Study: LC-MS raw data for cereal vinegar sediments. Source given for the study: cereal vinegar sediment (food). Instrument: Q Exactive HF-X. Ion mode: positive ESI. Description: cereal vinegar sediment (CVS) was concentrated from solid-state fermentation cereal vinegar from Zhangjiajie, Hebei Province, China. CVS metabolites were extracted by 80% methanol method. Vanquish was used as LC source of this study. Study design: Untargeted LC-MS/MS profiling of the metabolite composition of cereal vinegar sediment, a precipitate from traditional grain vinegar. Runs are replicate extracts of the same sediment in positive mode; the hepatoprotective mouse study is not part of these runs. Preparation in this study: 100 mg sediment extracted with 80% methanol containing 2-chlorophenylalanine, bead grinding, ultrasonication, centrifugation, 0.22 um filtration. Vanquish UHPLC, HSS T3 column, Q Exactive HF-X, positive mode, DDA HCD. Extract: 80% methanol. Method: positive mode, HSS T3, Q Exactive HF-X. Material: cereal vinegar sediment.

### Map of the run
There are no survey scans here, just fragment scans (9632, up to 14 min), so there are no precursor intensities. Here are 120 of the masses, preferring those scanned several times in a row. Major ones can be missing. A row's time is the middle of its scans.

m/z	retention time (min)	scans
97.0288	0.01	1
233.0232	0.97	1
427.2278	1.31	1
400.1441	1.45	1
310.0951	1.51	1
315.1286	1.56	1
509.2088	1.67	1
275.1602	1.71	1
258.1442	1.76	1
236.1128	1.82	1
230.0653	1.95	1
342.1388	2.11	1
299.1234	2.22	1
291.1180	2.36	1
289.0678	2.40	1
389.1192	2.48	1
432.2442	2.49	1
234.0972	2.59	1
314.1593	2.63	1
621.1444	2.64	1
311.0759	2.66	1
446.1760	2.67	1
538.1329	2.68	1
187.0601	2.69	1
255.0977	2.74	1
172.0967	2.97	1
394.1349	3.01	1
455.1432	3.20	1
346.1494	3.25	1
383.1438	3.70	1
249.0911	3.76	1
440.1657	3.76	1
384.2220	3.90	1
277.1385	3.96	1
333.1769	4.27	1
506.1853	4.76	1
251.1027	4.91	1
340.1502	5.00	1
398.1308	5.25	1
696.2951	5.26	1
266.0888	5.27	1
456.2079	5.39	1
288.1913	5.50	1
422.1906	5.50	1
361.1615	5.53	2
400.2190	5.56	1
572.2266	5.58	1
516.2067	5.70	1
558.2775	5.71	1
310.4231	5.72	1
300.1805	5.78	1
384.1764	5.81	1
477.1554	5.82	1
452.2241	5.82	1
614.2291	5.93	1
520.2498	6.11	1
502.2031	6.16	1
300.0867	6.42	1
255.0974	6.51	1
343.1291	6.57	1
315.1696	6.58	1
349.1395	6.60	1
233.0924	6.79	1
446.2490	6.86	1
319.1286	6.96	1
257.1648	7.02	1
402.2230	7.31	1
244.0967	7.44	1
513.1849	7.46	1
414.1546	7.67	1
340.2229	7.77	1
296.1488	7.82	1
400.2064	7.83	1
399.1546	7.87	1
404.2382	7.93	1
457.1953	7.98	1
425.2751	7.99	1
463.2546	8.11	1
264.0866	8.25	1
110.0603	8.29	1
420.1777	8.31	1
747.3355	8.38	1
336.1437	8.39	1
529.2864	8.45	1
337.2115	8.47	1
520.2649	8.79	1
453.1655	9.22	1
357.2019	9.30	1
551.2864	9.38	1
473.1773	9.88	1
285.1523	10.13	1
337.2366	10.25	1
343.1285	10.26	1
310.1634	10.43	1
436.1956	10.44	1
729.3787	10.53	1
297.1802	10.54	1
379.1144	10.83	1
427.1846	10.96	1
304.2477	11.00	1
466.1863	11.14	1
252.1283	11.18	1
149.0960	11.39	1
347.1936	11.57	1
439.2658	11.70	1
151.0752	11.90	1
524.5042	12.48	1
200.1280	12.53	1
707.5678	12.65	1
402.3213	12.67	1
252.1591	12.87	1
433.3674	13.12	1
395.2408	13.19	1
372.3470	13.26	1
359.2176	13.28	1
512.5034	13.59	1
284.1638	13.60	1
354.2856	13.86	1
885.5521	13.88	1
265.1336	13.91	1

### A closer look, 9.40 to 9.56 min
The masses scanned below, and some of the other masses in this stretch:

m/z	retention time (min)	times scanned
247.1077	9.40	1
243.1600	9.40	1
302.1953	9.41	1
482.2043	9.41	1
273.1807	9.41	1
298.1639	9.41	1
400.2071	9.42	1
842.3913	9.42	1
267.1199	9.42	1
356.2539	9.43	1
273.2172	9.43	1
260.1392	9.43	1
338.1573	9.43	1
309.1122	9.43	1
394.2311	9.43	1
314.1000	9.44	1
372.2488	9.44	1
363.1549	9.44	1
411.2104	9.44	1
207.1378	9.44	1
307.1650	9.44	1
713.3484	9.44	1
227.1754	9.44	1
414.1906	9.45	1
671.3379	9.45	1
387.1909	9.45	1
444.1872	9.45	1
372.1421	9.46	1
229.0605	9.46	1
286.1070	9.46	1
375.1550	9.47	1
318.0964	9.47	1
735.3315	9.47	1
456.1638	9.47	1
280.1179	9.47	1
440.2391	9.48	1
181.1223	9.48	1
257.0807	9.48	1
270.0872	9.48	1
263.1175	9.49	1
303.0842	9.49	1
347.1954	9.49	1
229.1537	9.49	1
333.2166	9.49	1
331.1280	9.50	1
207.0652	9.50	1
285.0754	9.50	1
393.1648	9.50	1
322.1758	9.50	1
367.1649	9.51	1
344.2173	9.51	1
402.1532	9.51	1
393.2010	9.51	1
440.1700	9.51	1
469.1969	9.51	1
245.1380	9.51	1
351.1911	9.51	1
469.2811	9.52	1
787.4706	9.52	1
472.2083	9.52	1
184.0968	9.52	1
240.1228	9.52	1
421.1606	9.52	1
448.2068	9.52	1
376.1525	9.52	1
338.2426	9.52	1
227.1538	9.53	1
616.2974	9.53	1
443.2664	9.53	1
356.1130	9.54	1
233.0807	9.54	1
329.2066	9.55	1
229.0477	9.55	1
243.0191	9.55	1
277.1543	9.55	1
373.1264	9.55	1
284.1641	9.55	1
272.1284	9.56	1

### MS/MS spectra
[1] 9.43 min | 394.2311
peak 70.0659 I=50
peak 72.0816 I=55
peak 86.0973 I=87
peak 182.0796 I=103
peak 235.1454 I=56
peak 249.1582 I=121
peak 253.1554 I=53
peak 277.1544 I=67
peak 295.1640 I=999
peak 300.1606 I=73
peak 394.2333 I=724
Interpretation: Ion C18H33N3NaO5+, likely [M+Na]+ of C18H33N3O5; structure open.
Annotated peaks: 70.0659 C4H8N+; 72.0816 C4H10N+; 86.0973 C5H12N+; 182.0796 C7H13NNaO3+; 235.1454 C13H19N2O2+; 249.1582 C12H22N2NaO2+; 253.1554 C13H21N2O3+; 277.1544 C13H22N2NaO3+; 295.1640 C13H24N2NaO4+ (C5H9NO lost); 394.2333 precursor

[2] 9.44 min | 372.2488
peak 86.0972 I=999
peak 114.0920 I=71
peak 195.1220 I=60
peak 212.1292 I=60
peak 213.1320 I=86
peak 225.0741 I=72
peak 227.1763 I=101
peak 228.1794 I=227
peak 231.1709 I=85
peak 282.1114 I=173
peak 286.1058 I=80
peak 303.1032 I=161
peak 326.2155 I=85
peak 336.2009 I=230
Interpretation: Appears at about the same time as scan 1, and together they fit one molecule, C18H33N3O5, as [M+Na]+ there and [M+H]+ here. That would make the ion C18H34N3O5+.
Annotated peaks: 86.0972 C5H12N+; 114.0920 C6H12NO+; 212.1292 C11H18NO3+; 227.1763 C12H23N2O2+; 231.1709 C11H23N2O3+

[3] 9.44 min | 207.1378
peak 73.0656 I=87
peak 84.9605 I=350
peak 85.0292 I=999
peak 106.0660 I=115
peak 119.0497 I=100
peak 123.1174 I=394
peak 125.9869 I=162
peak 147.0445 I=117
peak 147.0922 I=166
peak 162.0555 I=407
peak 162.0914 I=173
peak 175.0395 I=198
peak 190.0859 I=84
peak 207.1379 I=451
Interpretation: Ion formula C13H19O2+; adduct and structure open.

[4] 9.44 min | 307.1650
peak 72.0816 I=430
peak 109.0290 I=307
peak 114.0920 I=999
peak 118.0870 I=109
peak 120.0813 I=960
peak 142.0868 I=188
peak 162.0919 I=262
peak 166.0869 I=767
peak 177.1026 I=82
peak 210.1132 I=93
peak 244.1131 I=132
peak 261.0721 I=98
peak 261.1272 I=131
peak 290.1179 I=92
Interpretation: Ion formula C16H23N2O4+; adduct and structure open. Likely class: Carboxylic acids and derivatives.
Annotated peaks: 72.0816 C4H10N+; 109.0290 C6H5O2+; 114.0920 C6H12NO+; 118.0870 C5H12NO2+; 120.0813 C8H10N+; 142.0868 C7H12NO2+; 162.0919 C10H12NO+; 166.0869 C9H12NO2+; 177.1026 C10H13N2O+; 210.1132 C11H16NO3+ (C5H7NO lost)

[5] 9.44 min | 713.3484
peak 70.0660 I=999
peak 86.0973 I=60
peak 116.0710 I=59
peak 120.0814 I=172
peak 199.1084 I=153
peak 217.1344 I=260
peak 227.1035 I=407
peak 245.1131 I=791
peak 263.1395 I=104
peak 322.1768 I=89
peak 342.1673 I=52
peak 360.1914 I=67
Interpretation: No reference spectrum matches. No formula scored well. By mass alone: 120.0814 C8H10N+, 116.0710 C5H10NO2+, 86.0973 C5H12N+, 70.0660 C4H8N+.

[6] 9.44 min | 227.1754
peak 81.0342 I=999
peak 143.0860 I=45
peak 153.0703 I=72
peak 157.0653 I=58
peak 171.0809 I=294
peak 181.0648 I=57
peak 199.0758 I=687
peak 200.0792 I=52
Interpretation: Ion C12H23N2O2+, likely [M+H]+ of C12H22N2O2; structure open. Likely class: Carboxylic acids and derivatives.
Chance of each structure for C12H22N2O2 [M+H]+: Cyclo(L-leucyl-leucyl), CC(C)CC1NC(=O)C(CC(C)C)NC1=O: 9%; Cyclo-(Leu-Ile), CCC(C)C1N=C(O)C(CC(C)C)N=C1O: 5%; none of these: 86%
Annotated peaks: 81.0342 C5H5O+

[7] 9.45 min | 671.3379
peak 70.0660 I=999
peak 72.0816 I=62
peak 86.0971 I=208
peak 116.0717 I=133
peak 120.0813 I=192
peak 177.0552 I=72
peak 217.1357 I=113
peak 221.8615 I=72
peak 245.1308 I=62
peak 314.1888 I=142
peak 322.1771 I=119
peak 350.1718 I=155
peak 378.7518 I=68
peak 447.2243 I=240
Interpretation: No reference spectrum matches. No formula scored well. By mass alone: 120.0813 C8H10N+, 116.0717 C5H10NO2+, 86.0971 C5H12N+, 72.0816 C4H10N+, 70.0660 C4H8N+.

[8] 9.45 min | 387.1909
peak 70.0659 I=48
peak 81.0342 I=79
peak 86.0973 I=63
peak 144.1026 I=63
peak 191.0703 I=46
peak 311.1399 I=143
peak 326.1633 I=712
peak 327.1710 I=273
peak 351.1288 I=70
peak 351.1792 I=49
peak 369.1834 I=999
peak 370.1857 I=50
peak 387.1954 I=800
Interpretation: Ion C21H27N2O5+, likely [M+H]+ of C21H26N2O5; structure open.
Annotated peaks: 70.0659 C4H8N+; 81.0342 C5H5O+; 86.0973 C5H12N+; 144.1026 C7H14NO2+; 191.0703 C11H11O3+; 311.1399 C18H19N2O3+ (C3H8O2 lost); 326.1633 C19H22N2O3+•; 327.1710 C19H23N2O3+ (C2H4O2 lost); 369.1834 C21H25N2O4+ (H2O lost); 387.1954 precursor

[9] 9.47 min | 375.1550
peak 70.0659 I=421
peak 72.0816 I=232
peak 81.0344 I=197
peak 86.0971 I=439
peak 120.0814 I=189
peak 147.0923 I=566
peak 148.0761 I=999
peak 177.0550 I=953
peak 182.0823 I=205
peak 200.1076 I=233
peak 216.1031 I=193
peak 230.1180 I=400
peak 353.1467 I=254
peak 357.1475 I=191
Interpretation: Ion formula C19H23N2O6+; adduct and structure open.
Annotated peaks: 70.0659 C4H8N+; 72.0816 C4H10N+; 81.0344 C5H5O+; 86.0971 C5H12N+; 120.0814 C8H10N+; 147.0923 C9H11N2+; 148.0761 C9H10NO+; 177.0550 C10H9O3+; 182.0823 C9H12NO3+; 200.1076 C13H14NO+; 216.1031 C13H14NO2+; 230.1180 C14H16NO2+

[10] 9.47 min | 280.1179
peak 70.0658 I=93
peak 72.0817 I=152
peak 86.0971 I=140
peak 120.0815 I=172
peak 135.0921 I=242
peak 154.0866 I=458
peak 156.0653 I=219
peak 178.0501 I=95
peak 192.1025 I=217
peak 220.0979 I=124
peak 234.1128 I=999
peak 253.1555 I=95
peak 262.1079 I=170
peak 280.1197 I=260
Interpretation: Ion C14H18NO5+, likely [M+H]+ of C14H17NO5; structure open.
Annotated peaks: 70.0658 C4H8N+; 72.0817 C4H10N+; 86.0971 C5H12N+; 120.0815 C8H10N+; 154.0866 C8H12NO2+; 156.0653 C7H10NO3+; 178.0501 C9H8NO3+; 192.1025 C11H14NO2+ (C3H4O3 lost); 220.0979 C12H14NO3+ (C2H4O2 lost); 234.1128 C13H16NO3+ (CH2O2 lost); 262.1079 C14H16NO4+ (H2O lost); 280.1197 precursor

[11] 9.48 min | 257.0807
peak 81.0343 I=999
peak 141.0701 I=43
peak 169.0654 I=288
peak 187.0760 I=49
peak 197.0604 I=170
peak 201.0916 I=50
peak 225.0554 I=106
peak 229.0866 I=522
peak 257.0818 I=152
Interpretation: Ion formula C15H13O4+; adduct and structure open.
Annotated peaks: 81.0343 C5H5O+; 141.0701 C11H9+; 169.0654 C12H9O+ (C3H4O3 lost); 187.0760 C12H11O2+ (C3H2O2 lost); 197.0604 C13H9O2+ (C2H4O2 lost); 201.0916 C13H13O2+ (C2O2 lost); 225.0554 C14H9O3+ (CH4O lost); 229.0866 C14H13O3+ (CO lost); 257.0818 precursor

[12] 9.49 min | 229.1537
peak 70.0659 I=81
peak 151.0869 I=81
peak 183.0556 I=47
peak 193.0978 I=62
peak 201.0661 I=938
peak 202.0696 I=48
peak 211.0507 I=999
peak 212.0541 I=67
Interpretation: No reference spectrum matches. No formula scored well. By mass alone: 70.0659 C4H8N+.

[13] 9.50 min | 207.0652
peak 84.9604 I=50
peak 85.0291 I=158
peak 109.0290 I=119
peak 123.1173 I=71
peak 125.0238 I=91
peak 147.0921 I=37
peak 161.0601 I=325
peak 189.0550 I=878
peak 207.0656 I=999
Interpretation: Ion C11H11O4+, likely [M+H]+ of C11H10O4; structure open.
Annotated peaks: 85.0291 C4H5O2+; 109.0290 C6H5O2+ (C5H6O2 lost); 125.0238 C6H5O3+ (C5H6O lost); 161.0601 C10H9O2+ (CH2O2 lost); 189.0550 C11H9O3+ (H2O lost); 207.0656 precursor

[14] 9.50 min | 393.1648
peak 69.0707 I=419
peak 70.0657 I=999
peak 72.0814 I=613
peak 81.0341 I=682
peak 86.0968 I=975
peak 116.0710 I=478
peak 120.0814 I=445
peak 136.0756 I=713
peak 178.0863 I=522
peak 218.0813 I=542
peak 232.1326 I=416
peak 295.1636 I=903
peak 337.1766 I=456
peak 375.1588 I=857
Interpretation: Tentative composition C19H25N2O7+. Another ion of the same compound would help confirm this.
Annotated peaks: 69.0707 C5H9+; 70.0657 C4H8N+; 72.0814 C4H10N+; 81.0341 C5H5O+; 86.0968 C5H12N+; 116.0710 C5H10NO2+; 120.0814 C8H10N+; 136.0756 C8H10NO+; 178.0863 C10H12NO2+; 218.0813 C12H12NO3+; 337.1766 C17H25N2O5+ (C2O2 lost)

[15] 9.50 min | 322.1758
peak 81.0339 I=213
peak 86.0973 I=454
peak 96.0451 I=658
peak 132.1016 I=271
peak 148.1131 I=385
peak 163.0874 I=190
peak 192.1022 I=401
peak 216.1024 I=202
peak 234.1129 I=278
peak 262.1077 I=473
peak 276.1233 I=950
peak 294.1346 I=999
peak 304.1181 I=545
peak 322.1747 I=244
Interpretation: Tentative composition C16H24N3O4+.
Annotated peaks: 81.0339 C5H5O+; 86.0973 C5H12N+; 96.0451 C5H6NO+; 132.1016 C6H14NO2+; 148.1131 C10H14N+; 163.0874 C9H11N2O+; 192.1022 C11H14NO2+; 216.1024 C13H14NO2+; 234.1129 C13H16NO3+ (C3H8N2O lost); 262.1077 C14H16NO4+ (C2H8N2 lost); 322.1747 precursor

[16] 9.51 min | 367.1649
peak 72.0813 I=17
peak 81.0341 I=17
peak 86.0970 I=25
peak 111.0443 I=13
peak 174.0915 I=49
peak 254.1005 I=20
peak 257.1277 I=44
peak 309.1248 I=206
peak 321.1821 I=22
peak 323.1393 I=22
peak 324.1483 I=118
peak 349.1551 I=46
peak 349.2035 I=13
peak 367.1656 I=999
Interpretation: Ion C21H23N2O4+, likely [M+H]+ of C21H22N2O4; structure open.
Annotated peaks: 72.0813 C4H10N+; 81.0341 C5H5O+; 86.0970 C5H12N+; 111.0443 C6H7O2+; 174.0915 C11H12NO+; 309.1248 C18H17N2O3+ (C3H6O lost); 324.1483 C19H20N2O3+•; 349.1551 C21H21N2O3+ (H2O lost); 367.1656 precursor

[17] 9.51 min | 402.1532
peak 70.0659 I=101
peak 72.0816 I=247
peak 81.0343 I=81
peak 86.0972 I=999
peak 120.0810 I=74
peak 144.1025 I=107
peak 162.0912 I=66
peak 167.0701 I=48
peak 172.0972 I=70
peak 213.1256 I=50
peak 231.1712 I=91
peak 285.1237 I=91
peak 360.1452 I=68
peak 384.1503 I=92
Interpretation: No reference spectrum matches. No formula scored well. By mass alone: 172.0972 C8H14NO3+, 144.1025 C7H14NO2+, 120.0810 C8H10N+, 86.0972 C5H12N+, 81.0343 C5H5O+, 72.0816 C4H10N+, 70.0659 C4H8N+.

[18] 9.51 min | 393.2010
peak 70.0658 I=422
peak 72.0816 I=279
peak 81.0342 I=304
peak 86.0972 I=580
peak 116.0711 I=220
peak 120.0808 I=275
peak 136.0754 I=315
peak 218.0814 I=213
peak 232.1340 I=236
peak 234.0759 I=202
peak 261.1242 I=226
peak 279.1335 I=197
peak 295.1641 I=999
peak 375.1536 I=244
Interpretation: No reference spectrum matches. No formula scored well. By mass alone: 120.0808 C8H10N+, 116.0711 C5H10NO2+, 86.0972 C5H12N+, 81.0342 C5H5O+, 72.0816 C4H10N+, 70.0658 C4H8N+.

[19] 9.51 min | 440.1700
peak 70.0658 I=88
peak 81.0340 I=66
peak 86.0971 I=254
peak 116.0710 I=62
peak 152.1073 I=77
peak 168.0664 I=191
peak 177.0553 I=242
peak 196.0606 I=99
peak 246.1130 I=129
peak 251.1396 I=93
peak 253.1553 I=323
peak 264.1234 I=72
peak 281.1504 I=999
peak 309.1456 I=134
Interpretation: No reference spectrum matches. No formula scored well. By mass alone: 168.0664 C8H10NO3+, 152.1073 C9H14NO+, 116.0710 C5H10NO2+, 86.0971 C5H12N+, 81.0340 C5H5O+, 70.0658 C4H8N+.

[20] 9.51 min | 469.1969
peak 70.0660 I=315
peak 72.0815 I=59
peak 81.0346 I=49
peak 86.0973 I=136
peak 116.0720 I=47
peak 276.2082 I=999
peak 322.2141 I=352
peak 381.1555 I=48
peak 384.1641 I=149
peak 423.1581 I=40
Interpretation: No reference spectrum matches. No formula scored well. By mass alone: 86.0973 C5H12N+, 72.0815 C4H10N+.

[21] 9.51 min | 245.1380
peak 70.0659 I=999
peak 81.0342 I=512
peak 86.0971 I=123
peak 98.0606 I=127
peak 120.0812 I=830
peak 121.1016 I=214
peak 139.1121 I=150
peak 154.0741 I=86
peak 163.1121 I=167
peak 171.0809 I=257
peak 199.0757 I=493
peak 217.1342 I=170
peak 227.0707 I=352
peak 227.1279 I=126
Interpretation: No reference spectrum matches. No formula scored well. Mass differences fit H2O to 227.1279. By mass alone: 139.1121 C9H15O+, 121.1016 C9H13+, 120.0812 C8H10N+, 98.0606 C5H8NO+, 86.0971 C5H12N+, 81.0342 C5H5O+, 70.0659 C4H8N+.

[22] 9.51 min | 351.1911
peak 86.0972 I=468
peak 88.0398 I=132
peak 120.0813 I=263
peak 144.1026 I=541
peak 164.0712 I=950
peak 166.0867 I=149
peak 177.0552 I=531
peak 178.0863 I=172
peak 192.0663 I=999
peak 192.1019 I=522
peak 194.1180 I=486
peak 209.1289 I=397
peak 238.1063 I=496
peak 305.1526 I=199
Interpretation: Tentative composition C18H27N2O5+.
Annotated peaks: 86.0972 C5H12N+; 88.0398 C3H6NO2+; 120.0813 C8H10N+; 144.1026 C7H14NO2+; 164.0712 C9H10NO2+; 166.0867 C9H12NO2+; 177.0552 C10H9O3+; 178.0863 C10H12NO2+; 192.0663 C10H10NO3+; 192.1019 C11H14NO2+; 194.1180 C11H16NO2+; 209.1289 C11H17N2O2+

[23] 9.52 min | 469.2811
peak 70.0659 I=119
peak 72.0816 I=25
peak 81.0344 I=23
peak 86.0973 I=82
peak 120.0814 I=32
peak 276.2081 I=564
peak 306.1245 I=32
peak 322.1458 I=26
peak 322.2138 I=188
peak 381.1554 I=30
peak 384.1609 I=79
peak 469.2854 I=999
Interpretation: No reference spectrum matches. Tentative formulas, best first: C26H37N4O4+ 0.08. By mass alone: 120.0814 C8H10N+, 86.0973 C5H12N+, 70.0659 C4H8N+.

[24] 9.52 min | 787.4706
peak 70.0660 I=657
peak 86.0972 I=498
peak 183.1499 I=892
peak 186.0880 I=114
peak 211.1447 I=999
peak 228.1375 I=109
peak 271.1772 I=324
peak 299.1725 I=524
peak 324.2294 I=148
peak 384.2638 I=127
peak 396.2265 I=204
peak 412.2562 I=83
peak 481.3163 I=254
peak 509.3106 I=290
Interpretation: Ion C39H63N8O9+, likely [M+H]+ of C39H62N8O9; structure open.
Annotated peaks: 70.0660 C4H8N+; 86.0972 C5H12N+; 183.1499 C10H19N2O+; 186.0880 C7H12N3O3+; 211.1447 C11H19N2O2+; 271.1772 C12H23N4O3+; 299.1725 C13H23N4O4+; 324.2294 C17H30N3O3+; 396.2265 C18H30N5O5+; 481.3163 C23H41N6O5+; 509.3106 C24H41N6O6+

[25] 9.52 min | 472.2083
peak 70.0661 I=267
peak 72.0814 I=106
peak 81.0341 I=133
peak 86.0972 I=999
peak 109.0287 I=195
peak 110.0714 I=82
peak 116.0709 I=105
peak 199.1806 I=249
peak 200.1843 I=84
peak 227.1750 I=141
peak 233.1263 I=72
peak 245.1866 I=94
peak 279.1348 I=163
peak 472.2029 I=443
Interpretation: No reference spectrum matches. No formula scored well. By mass alone: 116.0709 C5H10NO2+, 110.0714 C5H8N3+, 109.0287 C6H5O2+, 86.0972 C5H12N+, 81.0341 C5H5O+, 72.0814 C4H10N+.

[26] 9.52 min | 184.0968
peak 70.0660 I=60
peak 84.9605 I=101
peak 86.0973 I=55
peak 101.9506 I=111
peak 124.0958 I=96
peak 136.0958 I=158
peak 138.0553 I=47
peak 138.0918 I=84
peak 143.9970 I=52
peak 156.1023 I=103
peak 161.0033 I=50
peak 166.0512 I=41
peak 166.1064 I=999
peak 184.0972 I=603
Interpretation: Ion formula C9H14NO3+; adduct and structure open. Another ion of the same compound would help confirm this.

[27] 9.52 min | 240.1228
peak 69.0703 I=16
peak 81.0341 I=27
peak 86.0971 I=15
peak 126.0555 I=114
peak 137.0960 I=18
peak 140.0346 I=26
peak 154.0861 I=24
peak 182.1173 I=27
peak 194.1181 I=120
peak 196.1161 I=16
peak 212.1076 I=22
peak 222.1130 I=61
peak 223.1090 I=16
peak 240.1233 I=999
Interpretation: Ion C12H18NO4+, likely [M+H]+ of C12H17NO4; structure open.
Annotated peaks: 69.0703 C5H9+; 81.0341 C5H5O+; 86.0971 C5H12N+; 126.0555 C6H8NO2+; 137.0960 C9H13O+; 140.0346 C6H6NO3+; 154.0861 C8H12NO2+ (C4H6O2 lost); 194.1181 C11H16NO2+ (CH2O2 lost); 222.1130 C12H16NO3+ (H2O lost); 240.1233 precursor

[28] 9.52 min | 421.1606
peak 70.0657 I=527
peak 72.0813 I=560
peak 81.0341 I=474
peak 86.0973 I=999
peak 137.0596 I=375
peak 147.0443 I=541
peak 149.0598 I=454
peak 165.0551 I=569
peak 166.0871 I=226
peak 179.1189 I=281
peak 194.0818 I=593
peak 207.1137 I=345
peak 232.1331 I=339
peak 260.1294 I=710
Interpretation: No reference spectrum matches. No formula scored well. By mass alone: 166.0871 C9H12NO2+, 86.0973 C5H12N+, 81.0341 C5H5O+, 72.0813 C4H10N+, 70.0657 C4H8N+.

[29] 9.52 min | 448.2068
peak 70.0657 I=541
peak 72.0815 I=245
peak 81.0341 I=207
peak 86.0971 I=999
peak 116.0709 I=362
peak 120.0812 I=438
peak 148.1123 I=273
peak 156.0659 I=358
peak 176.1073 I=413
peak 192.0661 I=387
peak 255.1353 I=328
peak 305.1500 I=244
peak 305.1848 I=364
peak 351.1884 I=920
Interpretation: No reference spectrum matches. No formula scored well. By mass alone: 156.0659 C7H10NO3+, 148.1123 C10H14N+, 120.0812 C8H10N+, 116.0709 C5H10NO2+, 86.0971 C5H12N+, 81.0341 C5H5O+, 72.0815 C4H10N+, 70.0657 C4H8N+.

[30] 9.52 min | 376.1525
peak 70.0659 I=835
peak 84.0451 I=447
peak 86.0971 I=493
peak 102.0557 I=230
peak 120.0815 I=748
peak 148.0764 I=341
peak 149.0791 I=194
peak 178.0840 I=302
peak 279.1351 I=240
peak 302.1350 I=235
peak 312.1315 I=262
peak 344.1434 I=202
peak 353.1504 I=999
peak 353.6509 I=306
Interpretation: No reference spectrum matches. No formula scored well. By mass alone: 120.0815 C8H10N+, 102.0557 C4H8NO2+, 86.0971 C5H12N+, 84.0451 C4H6NO+, 70.0659 C4H8N+.

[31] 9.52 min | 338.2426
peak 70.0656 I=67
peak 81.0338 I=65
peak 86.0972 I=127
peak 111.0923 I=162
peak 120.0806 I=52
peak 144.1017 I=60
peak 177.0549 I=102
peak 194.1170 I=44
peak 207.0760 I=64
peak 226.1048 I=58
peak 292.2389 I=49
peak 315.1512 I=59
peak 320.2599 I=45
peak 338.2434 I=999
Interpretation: Tentative composition C18H32N3O3+.
Annotated peaks: 70.0656 C4H8N+; 81.0338 C5H5O+; 86.0972 C5H12N+; 111.0923 C6H11N2+; 120.0806 C8H10N+; 144.1017 C7H14NO2+; 177.0549 C10H9O3+; 292.2389 C17H30N3O+ (CH2O2 lost); 338.2434 precursor

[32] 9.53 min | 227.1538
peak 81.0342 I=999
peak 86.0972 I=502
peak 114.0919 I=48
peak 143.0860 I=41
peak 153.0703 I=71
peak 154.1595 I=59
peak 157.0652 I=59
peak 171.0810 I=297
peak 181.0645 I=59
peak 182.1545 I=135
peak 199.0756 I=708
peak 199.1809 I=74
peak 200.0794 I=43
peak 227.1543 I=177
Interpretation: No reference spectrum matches. No formula scored well. By mass alone: 154.1595 C10H20N+, 86.0972 C5H12N+.

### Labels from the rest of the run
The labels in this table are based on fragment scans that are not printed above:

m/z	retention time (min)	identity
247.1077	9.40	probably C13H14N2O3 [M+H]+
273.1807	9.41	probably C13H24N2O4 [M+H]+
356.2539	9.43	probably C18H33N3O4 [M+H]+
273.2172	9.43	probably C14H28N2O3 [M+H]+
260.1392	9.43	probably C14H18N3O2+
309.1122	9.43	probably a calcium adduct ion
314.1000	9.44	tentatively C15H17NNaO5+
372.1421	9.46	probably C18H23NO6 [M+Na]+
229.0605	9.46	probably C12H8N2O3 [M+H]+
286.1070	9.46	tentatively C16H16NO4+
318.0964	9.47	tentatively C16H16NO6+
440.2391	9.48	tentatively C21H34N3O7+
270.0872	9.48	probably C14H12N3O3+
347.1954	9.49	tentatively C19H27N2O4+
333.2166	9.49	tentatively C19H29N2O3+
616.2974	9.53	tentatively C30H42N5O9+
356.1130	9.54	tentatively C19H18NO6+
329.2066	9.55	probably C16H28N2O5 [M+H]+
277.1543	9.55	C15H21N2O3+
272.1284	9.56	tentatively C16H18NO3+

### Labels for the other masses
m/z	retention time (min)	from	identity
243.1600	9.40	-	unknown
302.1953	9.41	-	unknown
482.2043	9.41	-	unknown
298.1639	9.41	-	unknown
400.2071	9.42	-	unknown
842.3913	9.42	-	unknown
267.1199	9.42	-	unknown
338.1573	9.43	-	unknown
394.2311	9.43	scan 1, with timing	probably [M+Na]+ of the molecule that gives 372.2488 (C18H33N3O5)
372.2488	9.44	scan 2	probably C18H33N3O5 [M+H]+
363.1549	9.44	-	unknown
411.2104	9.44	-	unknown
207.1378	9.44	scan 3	probably C13H19O2+
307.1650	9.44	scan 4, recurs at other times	C16H23N2O4+ (perhaps background, or a peak's tail)
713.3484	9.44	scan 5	unknown
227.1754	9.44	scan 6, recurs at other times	probably C12H22N2O2 [M+H]+ (perhaps background, or a peak's tail)
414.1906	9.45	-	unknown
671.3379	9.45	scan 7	unknown
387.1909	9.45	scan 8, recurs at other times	probably C21H26N2O5 [M+H]+ (perhaps background, or a peak's tail)
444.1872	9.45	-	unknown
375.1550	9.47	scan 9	C19H23N2O6+
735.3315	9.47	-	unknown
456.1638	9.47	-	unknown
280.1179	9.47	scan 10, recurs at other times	probably C14H17NO5 [M+H]+ (perhaps background, or a peak's tail)
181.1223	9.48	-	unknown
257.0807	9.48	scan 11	C15H13O4+
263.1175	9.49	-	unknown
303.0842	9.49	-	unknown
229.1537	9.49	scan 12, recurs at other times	unknown (perhaps background, or a peak's tail)
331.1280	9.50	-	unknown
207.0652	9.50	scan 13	probably C11H10O4 [M+H]+
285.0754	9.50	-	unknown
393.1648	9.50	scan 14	tentatively C19H25N2O7+
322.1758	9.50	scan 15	tentatively C16H24N3O4+
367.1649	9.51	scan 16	probably C21H22N2O4 [M+H]+
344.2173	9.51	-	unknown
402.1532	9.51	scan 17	unknown
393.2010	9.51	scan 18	unknown
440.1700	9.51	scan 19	unknown
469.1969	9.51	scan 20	unknown
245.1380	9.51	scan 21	unknown
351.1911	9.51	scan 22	tentatively C18H27N2O5+
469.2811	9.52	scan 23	unknown
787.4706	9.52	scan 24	probably C39H62N8O9 [M+H]+
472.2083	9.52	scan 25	unknown
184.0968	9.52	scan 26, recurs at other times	probably C9H14NO3+ (perhaps background, or a peak's tail)
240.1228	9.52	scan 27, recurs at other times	probably C12H17NO4 [M+H]+ (perhaps background, or a peak's tail)
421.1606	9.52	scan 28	unknown
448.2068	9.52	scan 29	unknown
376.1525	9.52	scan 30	unknown
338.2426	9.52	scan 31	tentatively C18H32N3O3+
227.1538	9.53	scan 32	unknown
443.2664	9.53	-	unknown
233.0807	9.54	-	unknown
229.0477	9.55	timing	probably [M+Na]+ of the molecule that gives 207.0652 (C11H10O4)
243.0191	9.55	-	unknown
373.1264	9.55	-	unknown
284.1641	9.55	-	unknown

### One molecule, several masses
- At 9.44 min, 2 masses probably come from one molecule, C18H33N3O5: 372.2488 [M+H]+ and 394.2311 [M+Na]+.
- At 9.50 min, 2 masses probably come from one molecule, C11H10O4: 207.0652 [M+H]+ and 229.0477 [M+Na]+.